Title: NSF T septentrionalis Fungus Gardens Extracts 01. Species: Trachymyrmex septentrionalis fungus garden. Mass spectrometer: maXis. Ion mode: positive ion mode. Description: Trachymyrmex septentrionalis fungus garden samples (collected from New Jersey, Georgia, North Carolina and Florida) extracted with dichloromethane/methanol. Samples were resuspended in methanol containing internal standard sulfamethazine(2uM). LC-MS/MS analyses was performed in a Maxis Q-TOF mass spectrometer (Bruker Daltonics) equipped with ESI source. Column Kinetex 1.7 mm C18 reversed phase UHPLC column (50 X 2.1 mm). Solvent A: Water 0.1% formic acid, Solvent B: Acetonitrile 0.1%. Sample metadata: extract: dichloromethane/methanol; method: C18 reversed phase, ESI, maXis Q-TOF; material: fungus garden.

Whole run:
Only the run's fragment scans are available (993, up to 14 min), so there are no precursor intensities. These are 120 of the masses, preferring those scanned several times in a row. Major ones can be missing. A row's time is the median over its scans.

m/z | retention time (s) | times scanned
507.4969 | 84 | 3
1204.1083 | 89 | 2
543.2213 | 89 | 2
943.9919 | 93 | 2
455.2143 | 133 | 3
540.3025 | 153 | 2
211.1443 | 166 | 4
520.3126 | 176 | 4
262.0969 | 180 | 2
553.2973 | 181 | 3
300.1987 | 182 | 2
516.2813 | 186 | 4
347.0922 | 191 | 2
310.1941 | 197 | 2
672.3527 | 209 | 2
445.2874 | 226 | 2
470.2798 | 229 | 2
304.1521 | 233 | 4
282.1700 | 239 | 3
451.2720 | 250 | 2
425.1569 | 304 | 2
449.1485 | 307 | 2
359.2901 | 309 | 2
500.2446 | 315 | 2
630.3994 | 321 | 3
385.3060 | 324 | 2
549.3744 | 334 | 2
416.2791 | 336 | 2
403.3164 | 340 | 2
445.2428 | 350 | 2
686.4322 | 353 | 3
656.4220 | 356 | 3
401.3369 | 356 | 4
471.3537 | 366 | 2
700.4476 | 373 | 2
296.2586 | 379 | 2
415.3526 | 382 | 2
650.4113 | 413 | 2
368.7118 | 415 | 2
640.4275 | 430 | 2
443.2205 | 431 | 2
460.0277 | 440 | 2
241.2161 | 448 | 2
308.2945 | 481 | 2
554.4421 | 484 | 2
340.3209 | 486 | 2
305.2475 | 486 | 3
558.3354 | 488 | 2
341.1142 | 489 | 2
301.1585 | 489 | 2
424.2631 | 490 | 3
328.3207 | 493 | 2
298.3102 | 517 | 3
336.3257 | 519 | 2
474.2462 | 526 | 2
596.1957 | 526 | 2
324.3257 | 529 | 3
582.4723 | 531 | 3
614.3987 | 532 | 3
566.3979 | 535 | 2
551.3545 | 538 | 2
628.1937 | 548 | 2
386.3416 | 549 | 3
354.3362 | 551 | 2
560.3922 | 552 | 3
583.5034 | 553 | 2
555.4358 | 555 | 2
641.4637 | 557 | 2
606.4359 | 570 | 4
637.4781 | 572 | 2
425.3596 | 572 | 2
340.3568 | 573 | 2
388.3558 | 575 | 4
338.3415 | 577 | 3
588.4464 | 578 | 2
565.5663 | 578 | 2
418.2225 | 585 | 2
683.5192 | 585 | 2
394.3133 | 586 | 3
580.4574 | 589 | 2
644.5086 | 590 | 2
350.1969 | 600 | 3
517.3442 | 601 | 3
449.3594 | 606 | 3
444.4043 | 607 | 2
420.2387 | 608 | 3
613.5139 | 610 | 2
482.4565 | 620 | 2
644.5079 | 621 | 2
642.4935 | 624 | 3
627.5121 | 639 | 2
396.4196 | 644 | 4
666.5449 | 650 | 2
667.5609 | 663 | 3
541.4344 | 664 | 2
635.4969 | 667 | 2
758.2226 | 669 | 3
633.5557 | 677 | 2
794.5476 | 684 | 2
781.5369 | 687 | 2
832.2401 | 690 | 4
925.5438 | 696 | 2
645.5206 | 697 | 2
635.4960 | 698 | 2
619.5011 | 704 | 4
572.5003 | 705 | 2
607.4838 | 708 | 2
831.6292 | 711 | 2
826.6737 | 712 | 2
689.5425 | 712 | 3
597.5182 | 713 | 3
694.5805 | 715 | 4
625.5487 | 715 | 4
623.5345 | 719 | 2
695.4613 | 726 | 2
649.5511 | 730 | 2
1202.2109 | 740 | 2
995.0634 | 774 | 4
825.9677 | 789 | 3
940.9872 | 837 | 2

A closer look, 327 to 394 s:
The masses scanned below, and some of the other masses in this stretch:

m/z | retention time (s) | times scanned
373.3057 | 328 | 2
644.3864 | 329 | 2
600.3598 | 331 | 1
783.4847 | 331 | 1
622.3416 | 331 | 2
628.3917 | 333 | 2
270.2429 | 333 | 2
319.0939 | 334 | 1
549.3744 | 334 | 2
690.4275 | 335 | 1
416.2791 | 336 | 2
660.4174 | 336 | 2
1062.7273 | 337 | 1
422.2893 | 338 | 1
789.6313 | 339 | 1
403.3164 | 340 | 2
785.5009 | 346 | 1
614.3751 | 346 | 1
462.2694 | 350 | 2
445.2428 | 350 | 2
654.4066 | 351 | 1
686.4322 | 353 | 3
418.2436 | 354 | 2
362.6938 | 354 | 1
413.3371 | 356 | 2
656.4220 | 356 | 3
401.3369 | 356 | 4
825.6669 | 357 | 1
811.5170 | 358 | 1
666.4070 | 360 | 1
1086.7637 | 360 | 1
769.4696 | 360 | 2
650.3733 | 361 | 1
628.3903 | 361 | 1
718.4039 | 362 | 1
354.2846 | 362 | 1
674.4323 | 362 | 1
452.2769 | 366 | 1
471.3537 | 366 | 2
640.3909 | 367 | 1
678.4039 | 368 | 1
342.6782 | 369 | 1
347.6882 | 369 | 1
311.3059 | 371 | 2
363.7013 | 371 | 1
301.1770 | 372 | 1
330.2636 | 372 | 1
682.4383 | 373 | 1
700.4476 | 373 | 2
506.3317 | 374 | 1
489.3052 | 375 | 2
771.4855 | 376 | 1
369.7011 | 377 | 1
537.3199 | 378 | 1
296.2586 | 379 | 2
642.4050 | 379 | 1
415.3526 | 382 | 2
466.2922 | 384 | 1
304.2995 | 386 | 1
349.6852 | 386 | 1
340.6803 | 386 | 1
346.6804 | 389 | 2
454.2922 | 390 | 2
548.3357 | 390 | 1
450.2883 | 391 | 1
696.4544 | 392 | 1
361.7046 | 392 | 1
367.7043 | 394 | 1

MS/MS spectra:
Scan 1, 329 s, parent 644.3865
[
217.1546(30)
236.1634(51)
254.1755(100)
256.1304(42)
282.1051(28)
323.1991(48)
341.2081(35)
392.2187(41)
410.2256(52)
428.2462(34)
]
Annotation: Tentative composition C30H54N5O10+. Likely class: Peptidomimetics.
Peak assignments:
- m/z 217.1546 C10H21N2O3+
- m/z 236.1634 C14H22NO2+
- m/z 254.1755 C14H24NO3+
- m/z 282.1051 C7H16N5O7+
- m/z 341.2081 C17H29N2O5+
- m/z 392.2187 C20H30N3O5+

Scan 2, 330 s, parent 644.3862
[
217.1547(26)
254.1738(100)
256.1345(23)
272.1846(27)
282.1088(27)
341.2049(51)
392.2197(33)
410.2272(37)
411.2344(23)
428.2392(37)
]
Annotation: Tentative composition C30H54N5O10+.
Peak assignments:
- m/z 217.1547 C10H21N2O3+
- m/z 272.1846 C14H26NO4+
- m/z 282.1088 C12H16N3O5+
- m/z 392.2197 C22H32O6+•
- m/z 410.2272 C20H32N3O6+
- m/z 411.2344 C17H35N2O9+
- m/z 428.2392 C20H34N3O7+

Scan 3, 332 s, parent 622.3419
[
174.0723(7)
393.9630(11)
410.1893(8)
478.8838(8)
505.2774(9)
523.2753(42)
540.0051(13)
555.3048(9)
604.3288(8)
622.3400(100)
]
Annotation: Likely formula C28H49N5O9 ([M+Na]+, ion C28H49N5NaO9+). Another ion of the same compound would help confirm this.
Peak assignments:
- m/z 604.3288 C28H47N5NaO8+ loss of H2O
- m/z 622.3400 C28H49N5NaO9+ (precursor)

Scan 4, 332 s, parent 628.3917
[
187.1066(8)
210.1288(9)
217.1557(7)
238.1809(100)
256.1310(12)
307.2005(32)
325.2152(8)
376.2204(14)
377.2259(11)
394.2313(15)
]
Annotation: Tentative composition C30H54N5O9+.
Peak assignments:
- m/z 238.1809 C14H24NO2+
- m/z 307.2005 C17H27N2O3+
- m/z 325.2152 C22H29O2+
Ranked candidates for C30H53N5O9 [M+H]+:
- Stephensiolide C, CCCCCCCCCC(=O)NC1C(=O)NC(CO)C(=O)NC(CO)C(=O)NC(C(C)C)C(=O)NC(C(C)C)C(=O)OC1C 0.38
- something else 0.62

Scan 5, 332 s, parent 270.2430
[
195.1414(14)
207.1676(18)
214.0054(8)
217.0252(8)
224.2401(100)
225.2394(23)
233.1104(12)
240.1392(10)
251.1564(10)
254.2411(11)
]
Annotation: Tentative composition C16H32NO2+.

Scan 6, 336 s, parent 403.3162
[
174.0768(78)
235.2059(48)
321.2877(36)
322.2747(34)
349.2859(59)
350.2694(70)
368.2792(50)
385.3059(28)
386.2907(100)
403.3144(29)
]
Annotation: The ion is C21H43N2O5+.
Peak assignments:
- m/z 174.0768 C7H12NO4+
- m/z 322.2747 C20H36NO2+
- m/z 349.2859 C21H37N2O2+ loss of 3 H2O
- m/z 350.2694 C21H36NO3+ loss of 2 H2O + NH3
- m/z 368.2792 C21H38NO4+ loss of H2O + NH3
- m/z 385.3059 C21H41N2O4+ loss of H2O
- m/z 386.2907 C21H40NO5+ loss of NH3
- m/z 403.3144 C21H43N2O5+ (precursor)

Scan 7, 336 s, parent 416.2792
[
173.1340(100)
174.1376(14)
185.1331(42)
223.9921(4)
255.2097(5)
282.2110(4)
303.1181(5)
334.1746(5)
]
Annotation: Tentative composition C25H38NO4+.

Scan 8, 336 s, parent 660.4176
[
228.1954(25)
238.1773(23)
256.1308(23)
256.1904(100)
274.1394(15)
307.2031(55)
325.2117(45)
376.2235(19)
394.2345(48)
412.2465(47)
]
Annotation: Tentative composition C31H58N5O10+.
Peak assignments:
- m/z 228.1954 C13H26NO2+
- m/z 256.1904 C14H26NO3+
- m/z 274.1394 C11H20N3O5+
- m/z 307.2031 C20H25N3+•
- m/z 325.2117 C17H29N2O4+
- m/z 376.2235 C22H32O5+•
- m/z 412.2465 C22H36O7+•

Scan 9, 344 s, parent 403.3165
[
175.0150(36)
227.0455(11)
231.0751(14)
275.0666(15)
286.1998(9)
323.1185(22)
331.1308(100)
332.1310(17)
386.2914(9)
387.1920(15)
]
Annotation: Tentative composition C21H43N2O5+. This scan alone may not settle the call. Some main peaks are unassigned, so the spectrum may be mixed.

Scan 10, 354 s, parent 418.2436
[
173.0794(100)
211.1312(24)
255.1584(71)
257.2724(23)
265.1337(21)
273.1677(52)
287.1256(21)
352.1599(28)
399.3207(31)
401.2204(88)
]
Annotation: Tentative composition C20H36NO8+.

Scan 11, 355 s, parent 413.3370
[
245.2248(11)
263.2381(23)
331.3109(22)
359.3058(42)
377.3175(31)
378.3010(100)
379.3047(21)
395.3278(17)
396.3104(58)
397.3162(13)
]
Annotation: The ion is C23H45N2O4+. Likely class: Carboxylic acids and derivatives.
Peak assignments:
- m/z 331.3109 C22H39N2+
- m/z 359.3058 C23H39N2O+ loss of 3 H2O
- m/z 377.3175 C23H41N2O2+ loss of 2 H2O
- m/z 378.3010 C23H40NO3+ loss of H2O + NH3
- m/z 395.3278 C23H43N2O3+ loss of H2O
- m/z 396.3104 C23H42NO4+ loss of NH3

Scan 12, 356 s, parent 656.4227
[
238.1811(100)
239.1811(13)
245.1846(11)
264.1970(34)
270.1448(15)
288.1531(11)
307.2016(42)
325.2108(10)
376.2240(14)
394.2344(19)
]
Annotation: Likely formula C32H57N5O9 ([M+H]+, ion C32H58N5O9+). This scan alone may not settle the call.
Peak assignments:
- m/z 238.1811 C14H24NO2+
- m/z 270.1448 C12H20N3O4+
- m/z 307.2016 C17H27N2O3+
- m/z 394.2344 C20H32N3O5+
Ranked candidates for C32H57N5O9 [M+H]+:
- Stephensiolide G, CCCCCCCCCCCC(=O)NC1C(=O)NC(CO)C(=O)NC(CO)C(=O)NC(C(C)C)C(=O)NC(C(C)C)C(=O)OC1C 0.13
- something else 0.87

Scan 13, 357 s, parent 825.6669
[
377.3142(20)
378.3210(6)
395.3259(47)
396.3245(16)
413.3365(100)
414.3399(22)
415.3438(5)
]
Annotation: Tentative composition C46H89N4O8+. Likely class: Carboxylic acids and derivatives. Another ion of the same compound would help confirm this.
Peak assignments:
- m/z 377.3142 C23H41N2O2+
- m/z 378.3210 C20H44NO5+
- m/z 395.3259 C23H43N2O3+
- m/z 413.3365 C23H45N2O4+

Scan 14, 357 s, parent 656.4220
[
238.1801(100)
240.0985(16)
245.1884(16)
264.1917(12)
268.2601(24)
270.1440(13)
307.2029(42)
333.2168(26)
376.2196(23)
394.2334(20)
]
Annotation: Tentative composition C32H58N5O9+. This scan alone may not settle the call.
Peak assignments:
- m/z 238.1801 C14H24NO2+
- m/z 240.0985 C10H14N3O4+
- m/z 245.1884 C15H23N3+•
- m/z 264.1917 C11H26N3O4+
- m/z 270.1440 C12H20N3O4+
- m/z 307.2029 C20H25N3+•
- m/z 333.2168 C19H29N2O3+
- m/z 376.2196 C15H30N5O6+
- m/z 394.2334 C20H32N3O5+

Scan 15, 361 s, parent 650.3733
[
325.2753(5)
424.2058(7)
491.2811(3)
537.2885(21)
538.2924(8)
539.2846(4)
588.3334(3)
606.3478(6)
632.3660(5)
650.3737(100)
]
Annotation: Tentative composition C30H53N5NaO9+.
Peak assignments:
- m/z 325.2753 C23H35N+•
- m/z 537.2885 C24H42N4NaO8+
- m/z 588.3334 C28H47N5NaO7+ loss of C2H6O2
- m/z 650.3737 C30H53N5NaO9+ (precursor)

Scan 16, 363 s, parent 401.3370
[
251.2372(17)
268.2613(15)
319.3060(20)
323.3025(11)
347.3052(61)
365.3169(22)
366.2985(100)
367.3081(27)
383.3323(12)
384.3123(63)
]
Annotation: Likely formula C22H44N2O4 ([M+H]+, ion C22H45N2O4+).
Peak assignments:
- m/z 251.2372 C17H31O+
- m/z 347.3052 C22H39N2O+ loss of 3 H2O
- m/z 365.3169 C22H41N2O2+ loss of 2 H2O
- m/z 366.2985 C22H40NO3+ loss of H2O + NH3
- m/z 384.3123 C22H42NO4+ loss of NH3
Ranked candidates for C22H44N2O4 [M+H]+:
- CCCCCCCCCCCCCCC(O)CC(=O)NC(CCCN)C(=O)O 0.17
- something else 0.83

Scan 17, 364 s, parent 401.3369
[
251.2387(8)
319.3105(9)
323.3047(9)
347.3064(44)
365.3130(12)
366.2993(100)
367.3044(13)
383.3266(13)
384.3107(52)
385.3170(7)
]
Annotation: Likely formula C22H44N2O4 ([M+H]+, ion C22H45N2O4+).
Peak assignments:
- m/z 319.3105 C21H39N2+
- m/z 323.3047 C20H39N2O+ loss of C2H6O3
- m/z 347.3064 C22H39N2O+ loss of 3 H2O
- m/z 366.2993 C22H40NO3+ loss of H2O + NH3
- m/z 383.3266 C22H43N2O3+ loss of H2O
- m/z 384.3107 C22H42NO4+ loss of NH3
Ranked candidates for C22H44N2O4 [M+H]+:
- CCCCCCCCCCCCCCC(O)CC(=O)NC(CCCN)C(=O)O 0.17
- something else 0.83

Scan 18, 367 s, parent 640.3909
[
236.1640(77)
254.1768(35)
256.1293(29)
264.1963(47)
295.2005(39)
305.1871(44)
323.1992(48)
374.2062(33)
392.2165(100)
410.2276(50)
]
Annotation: Tentative composition C30H58NO13+. Another ion of the same compound would help confirm this.

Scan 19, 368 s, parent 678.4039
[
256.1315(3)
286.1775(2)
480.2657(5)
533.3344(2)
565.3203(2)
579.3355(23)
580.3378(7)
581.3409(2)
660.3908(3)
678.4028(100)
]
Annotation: Tentative composition C32H57N5NaO9+.
Peak assignments:
- m/z 286.1775 C16H25NNaO2+
- m/z 660.3908 C32H55N5NaO8+ loss of H2O
- m/z 678.4028 C32H57N5NaO9+ (precursor)

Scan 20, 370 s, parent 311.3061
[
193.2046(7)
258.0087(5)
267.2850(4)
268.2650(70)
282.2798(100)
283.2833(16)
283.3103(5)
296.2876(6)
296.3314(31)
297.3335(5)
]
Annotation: Tentative composition C19H39N2O+. Another ion of the same compound would help confirm this.

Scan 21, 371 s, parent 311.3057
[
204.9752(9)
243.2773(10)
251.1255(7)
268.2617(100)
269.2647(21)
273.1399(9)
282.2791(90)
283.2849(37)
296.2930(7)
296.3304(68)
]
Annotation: The ion is C19H39N2O+. Another ion of the same compound would help confirm this.

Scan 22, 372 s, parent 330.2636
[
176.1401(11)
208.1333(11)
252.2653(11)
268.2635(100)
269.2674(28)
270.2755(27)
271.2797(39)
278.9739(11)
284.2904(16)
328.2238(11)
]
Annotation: The ion is C18H36NO4+. Some main peaks are unassigned, so the spectrum may be mixed.

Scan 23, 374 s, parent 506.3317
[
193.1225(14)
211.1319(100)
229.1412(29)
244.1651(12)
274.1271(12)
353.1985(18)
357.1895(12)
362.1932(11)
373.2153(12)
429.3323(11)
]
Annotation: Tentative composition C25H48NO9+.
Peak assignments:
- m/z 193.1225 C12H17O2+
- m/z 211.1319 C12H19O3+
- m/z 274.1271 C12H20NO6+

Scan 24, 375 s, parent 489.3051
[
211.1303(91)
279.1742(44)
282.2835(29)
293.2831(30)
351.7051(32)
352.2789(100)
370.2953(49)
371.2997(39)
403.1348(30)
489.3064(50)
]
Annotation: Tentative composition C25H45O9+. Another ion of the same compound would help confirm this. Some main peaks are unassigned, so the spectrum may be mixed.

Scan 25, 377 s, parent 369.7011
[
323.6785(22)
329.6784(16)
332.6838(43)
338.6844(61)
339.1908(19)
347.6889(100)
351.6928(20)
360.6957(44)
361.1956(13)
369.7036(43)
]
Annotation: Likely inorganic or metal-containing ion.

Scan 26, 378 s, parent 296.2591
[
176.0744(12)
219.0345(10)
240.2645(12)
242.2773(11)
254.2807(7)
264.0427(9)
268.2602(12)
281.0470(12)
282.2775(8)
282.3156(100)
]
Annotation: Tentative composition C18H34NO2+. This scan alone may not settle the call. Some main peaks are unassigned, so the spectrum may be mixed.

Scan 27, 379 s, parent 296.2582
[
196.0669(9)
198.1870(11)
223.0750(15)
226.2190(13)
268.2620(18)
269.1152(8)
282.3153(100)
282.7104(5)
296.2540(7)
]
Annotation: Tentative composition C18H34NO2+. Some main peaks are unassigned, so the spectrum may be mixed.

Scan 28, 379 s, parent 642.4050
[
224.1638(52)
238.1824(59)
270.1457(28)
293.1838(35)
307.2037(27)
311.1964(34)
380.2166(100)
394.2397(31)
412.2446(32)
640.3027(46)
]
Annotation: Tentative composition C31H56N5O9+. This scan alone may not settle the call.
Peak assignments:
- m/z 224.1638 C13H22NO2+
- m/z 307.2037 C20H25N3+•
- m/z 311.1964 C16H27N2O4+
- m/z 380.2166 C19H30N3O5+
- m/z 412.2446 C20H34N3O6+
Ranked candidates for C31H55N5O9 [M+H]+:
- Stephensiolide D, CCCCCCCCCC(=O)NC1C(=O)NC(CO)C(=O)NC(CO)C(=O)NC(C(C)C)C(=O)NC(C(C)CC)C(=O)OC1C 0.23
- something else 0.77

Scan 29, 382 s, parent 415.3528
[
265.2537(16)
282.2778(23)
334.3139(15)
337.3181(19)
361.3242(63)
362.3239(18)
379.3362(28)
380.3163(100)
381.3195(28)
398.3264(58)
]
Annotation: Tentative composition C23H47N2O4+. This scan alone may not settle the call.

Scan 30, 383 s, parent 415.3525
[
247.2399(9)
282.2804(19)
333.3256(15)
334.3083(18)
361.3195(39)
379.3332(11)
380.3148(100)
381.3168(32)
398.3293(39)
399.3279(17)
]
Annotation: [M+H]+ of C23H46N2O4; a weak lead is 3-hydroxyoctadecanoyl ornithine, CCCCCCCCCCCCCCCC(O)CC(=O)NC(CCCN)C(=O)O or something close to it.
Peak assignments:
- m/z 333.3256 C22H41N2+
- m/z 361.3195 C23H41N2O+ loss of 3 H2O
- m/z 379.3332 C23H43N2O2+ loss of 2 H2O
- m/z 380.3148 C23H42NO3+ loss of H2O + NH3
Ranked candidates for C23H46N2O4 [M+H]+:
- 3-hydroxyoctadecanoyl ornithine, CCCCCCCCCCCCCCCC(O)CC(=O)NC(CCCN)C(=O)O 0.30
- something else 0.70

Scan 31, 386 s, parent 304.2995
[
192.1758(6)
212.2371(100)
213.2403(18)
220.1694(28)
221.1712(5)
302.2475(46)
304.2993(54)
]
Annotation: Likely Benzododecinium, CCCCCCCCCCCC[N+](C)(C)Cc1ccccc1 or a close isomer (C21H38N, [M]+). Likely class: Benzene and substituted derivatives.
Peak assignments:
- m/z 212.2371 C14H30N+ loss of C7H8
- m/z 304.2993 C21H38N+ (precursor)

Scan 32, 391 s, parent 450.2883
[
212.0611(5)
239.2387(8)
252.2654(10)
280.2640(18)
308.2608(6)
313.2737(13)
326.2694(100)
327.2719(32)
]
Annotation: Candidate ion formulas, none certain: C22H44NO6S+, score 0.27.

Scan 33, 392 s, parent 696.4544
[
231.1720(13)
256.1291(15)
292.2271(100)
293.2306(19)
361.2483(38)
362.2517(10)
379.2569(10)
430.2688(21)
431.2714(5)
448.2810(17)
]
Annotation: Likely formula C35H61N5O9 ([M+H]+, ion C35H62N5O9+). Likely class: Peptidomimetics.
Peak assignments:
- m/z 231.1720 C14H21N3+•
- m/z 256.1291 C11H18N3O4+
- m/z 292.2271 C18H30NO2+
- m/z 361.2483 C21H33N2O3+
- m/z 430.2688 C24H36N3O4+
- m/z 448.2810 C24H38N3O5+

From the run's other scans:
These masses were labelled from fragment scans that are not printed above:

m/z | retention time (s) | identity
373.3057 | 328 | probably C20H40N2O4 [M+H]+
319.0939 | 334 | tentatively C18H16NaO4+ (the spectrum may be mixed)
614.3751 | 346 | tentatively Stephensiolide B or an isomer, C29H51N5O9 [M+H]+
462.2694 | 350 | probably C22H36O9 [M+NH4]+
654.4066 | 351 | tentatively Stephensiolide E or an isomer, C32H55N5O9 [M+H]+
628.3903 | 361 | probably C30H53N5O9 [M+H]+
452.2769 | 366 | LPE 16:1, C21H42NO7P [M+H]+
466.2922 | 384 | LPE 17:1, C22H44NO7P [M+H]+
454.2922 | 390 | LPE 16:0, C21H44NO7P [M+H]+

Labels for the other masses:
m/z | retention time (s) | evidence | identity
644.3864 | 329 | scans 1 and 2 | tentatively C30H54N5O10+
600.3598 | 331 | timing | probably [M+H]+ of the molecule that gives 622.3416 (C28H49N5O9)
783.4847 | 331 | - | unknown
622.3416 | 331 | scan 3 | probably C28H49N5O9 [M+Na]+
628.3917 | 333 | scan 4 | tentatively C30H54N5O9+
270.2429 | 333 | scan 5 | tentatively C16H32NO2+
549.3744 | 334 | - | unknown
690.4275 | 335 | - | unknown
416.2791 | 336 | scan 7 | tentatively C25H38NO4+
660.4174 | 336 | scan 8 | tentatively C31H58N5O10+
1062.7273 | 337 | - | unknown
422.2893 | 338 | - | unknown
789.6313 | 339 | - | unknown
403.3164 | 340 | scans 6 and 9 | C21H43N2O5+
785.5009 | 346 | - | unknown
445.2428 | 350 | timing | probably [M+H]+ of the molecule that gives 462.2694 (C22H36O9)
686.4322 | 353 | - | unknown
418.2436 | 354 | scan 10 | tentatively C20H36NO8+
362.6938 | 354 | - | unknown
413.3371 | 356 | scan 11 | C23H45N2O4+
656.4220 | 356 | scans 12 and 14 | probably C32H57N5O9 [M+H]+
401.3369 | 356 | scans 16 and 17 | probably C22H44N2O4 [M+H]+
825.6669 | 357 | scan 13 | tentatively C46H89N4O8+
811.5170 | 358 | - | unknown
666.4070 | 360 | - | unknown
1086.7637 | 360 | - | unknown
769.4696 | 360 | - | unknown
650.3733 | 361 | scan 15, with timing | probably [M+Na]+ of the molecule that gives 628.3903 (C30H53N5O9)
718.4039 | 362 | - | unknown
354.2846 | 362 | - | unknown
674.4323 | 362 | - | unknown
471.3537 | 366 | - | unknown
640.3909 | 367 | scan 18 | tentatively C30H58NO13+
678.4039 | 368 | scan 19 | tentatively C32H57N5NaO9+
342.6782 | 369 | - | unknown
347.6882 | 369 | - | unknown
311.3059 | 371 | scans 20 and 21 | tentatively C19H39N2O+
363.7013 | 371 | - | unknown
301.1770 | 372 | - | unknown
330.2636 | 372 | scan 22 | probably C18H36NO4+ (the spectrum may be mixed)
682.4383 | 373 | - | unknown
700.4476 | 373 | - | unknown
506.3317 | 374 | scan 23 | tentatively C25H48NO9+
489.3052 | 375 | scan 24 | tentatively C25H45O9+ (the spectrum may be mixed)
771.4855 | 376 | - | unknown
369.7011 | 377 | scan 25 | probably an inorganic or metal-containing ion
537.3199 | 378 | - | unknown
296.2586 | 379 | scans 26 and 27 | tentatively C18H34NO2+ (the spectrum may be mixed)
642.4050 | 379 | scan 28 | tentatively C31H56N5O9+
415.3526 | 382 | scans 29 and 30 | tentatively 3-hydroxyoctadecanoyl ornithine or an isomer, C23H46N2O4 [M+H]+
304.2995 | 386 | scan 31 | likely Benzododecinium or an isomer, C21H38N [M]+, usually a lab contaminant
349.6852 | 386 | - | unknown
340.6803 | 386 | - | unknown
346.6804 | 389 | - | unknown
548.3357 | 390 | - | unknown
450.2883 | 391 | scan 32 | unknown
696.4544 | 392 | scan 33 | probably C35H61N5O9 [M+H]+
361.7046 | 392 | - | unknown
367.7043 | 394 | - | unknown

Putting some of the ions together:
- At 331 s, 2 masses probably come from one molecule, C28H49N5O9: 622.3416 [M+Na]+ and 600.3598 [M+H]+.
- At 350 s, 2 masses probably come from one molecule, C22H36O9: 462.2694 [M+NH4]+ and 445.2428 [M+H]+.
- At 361 s, 2 masses probably come from one molecule, C30H53N5O9: 628.3903 [M+H]+ and 650.3733 [M+Na]+.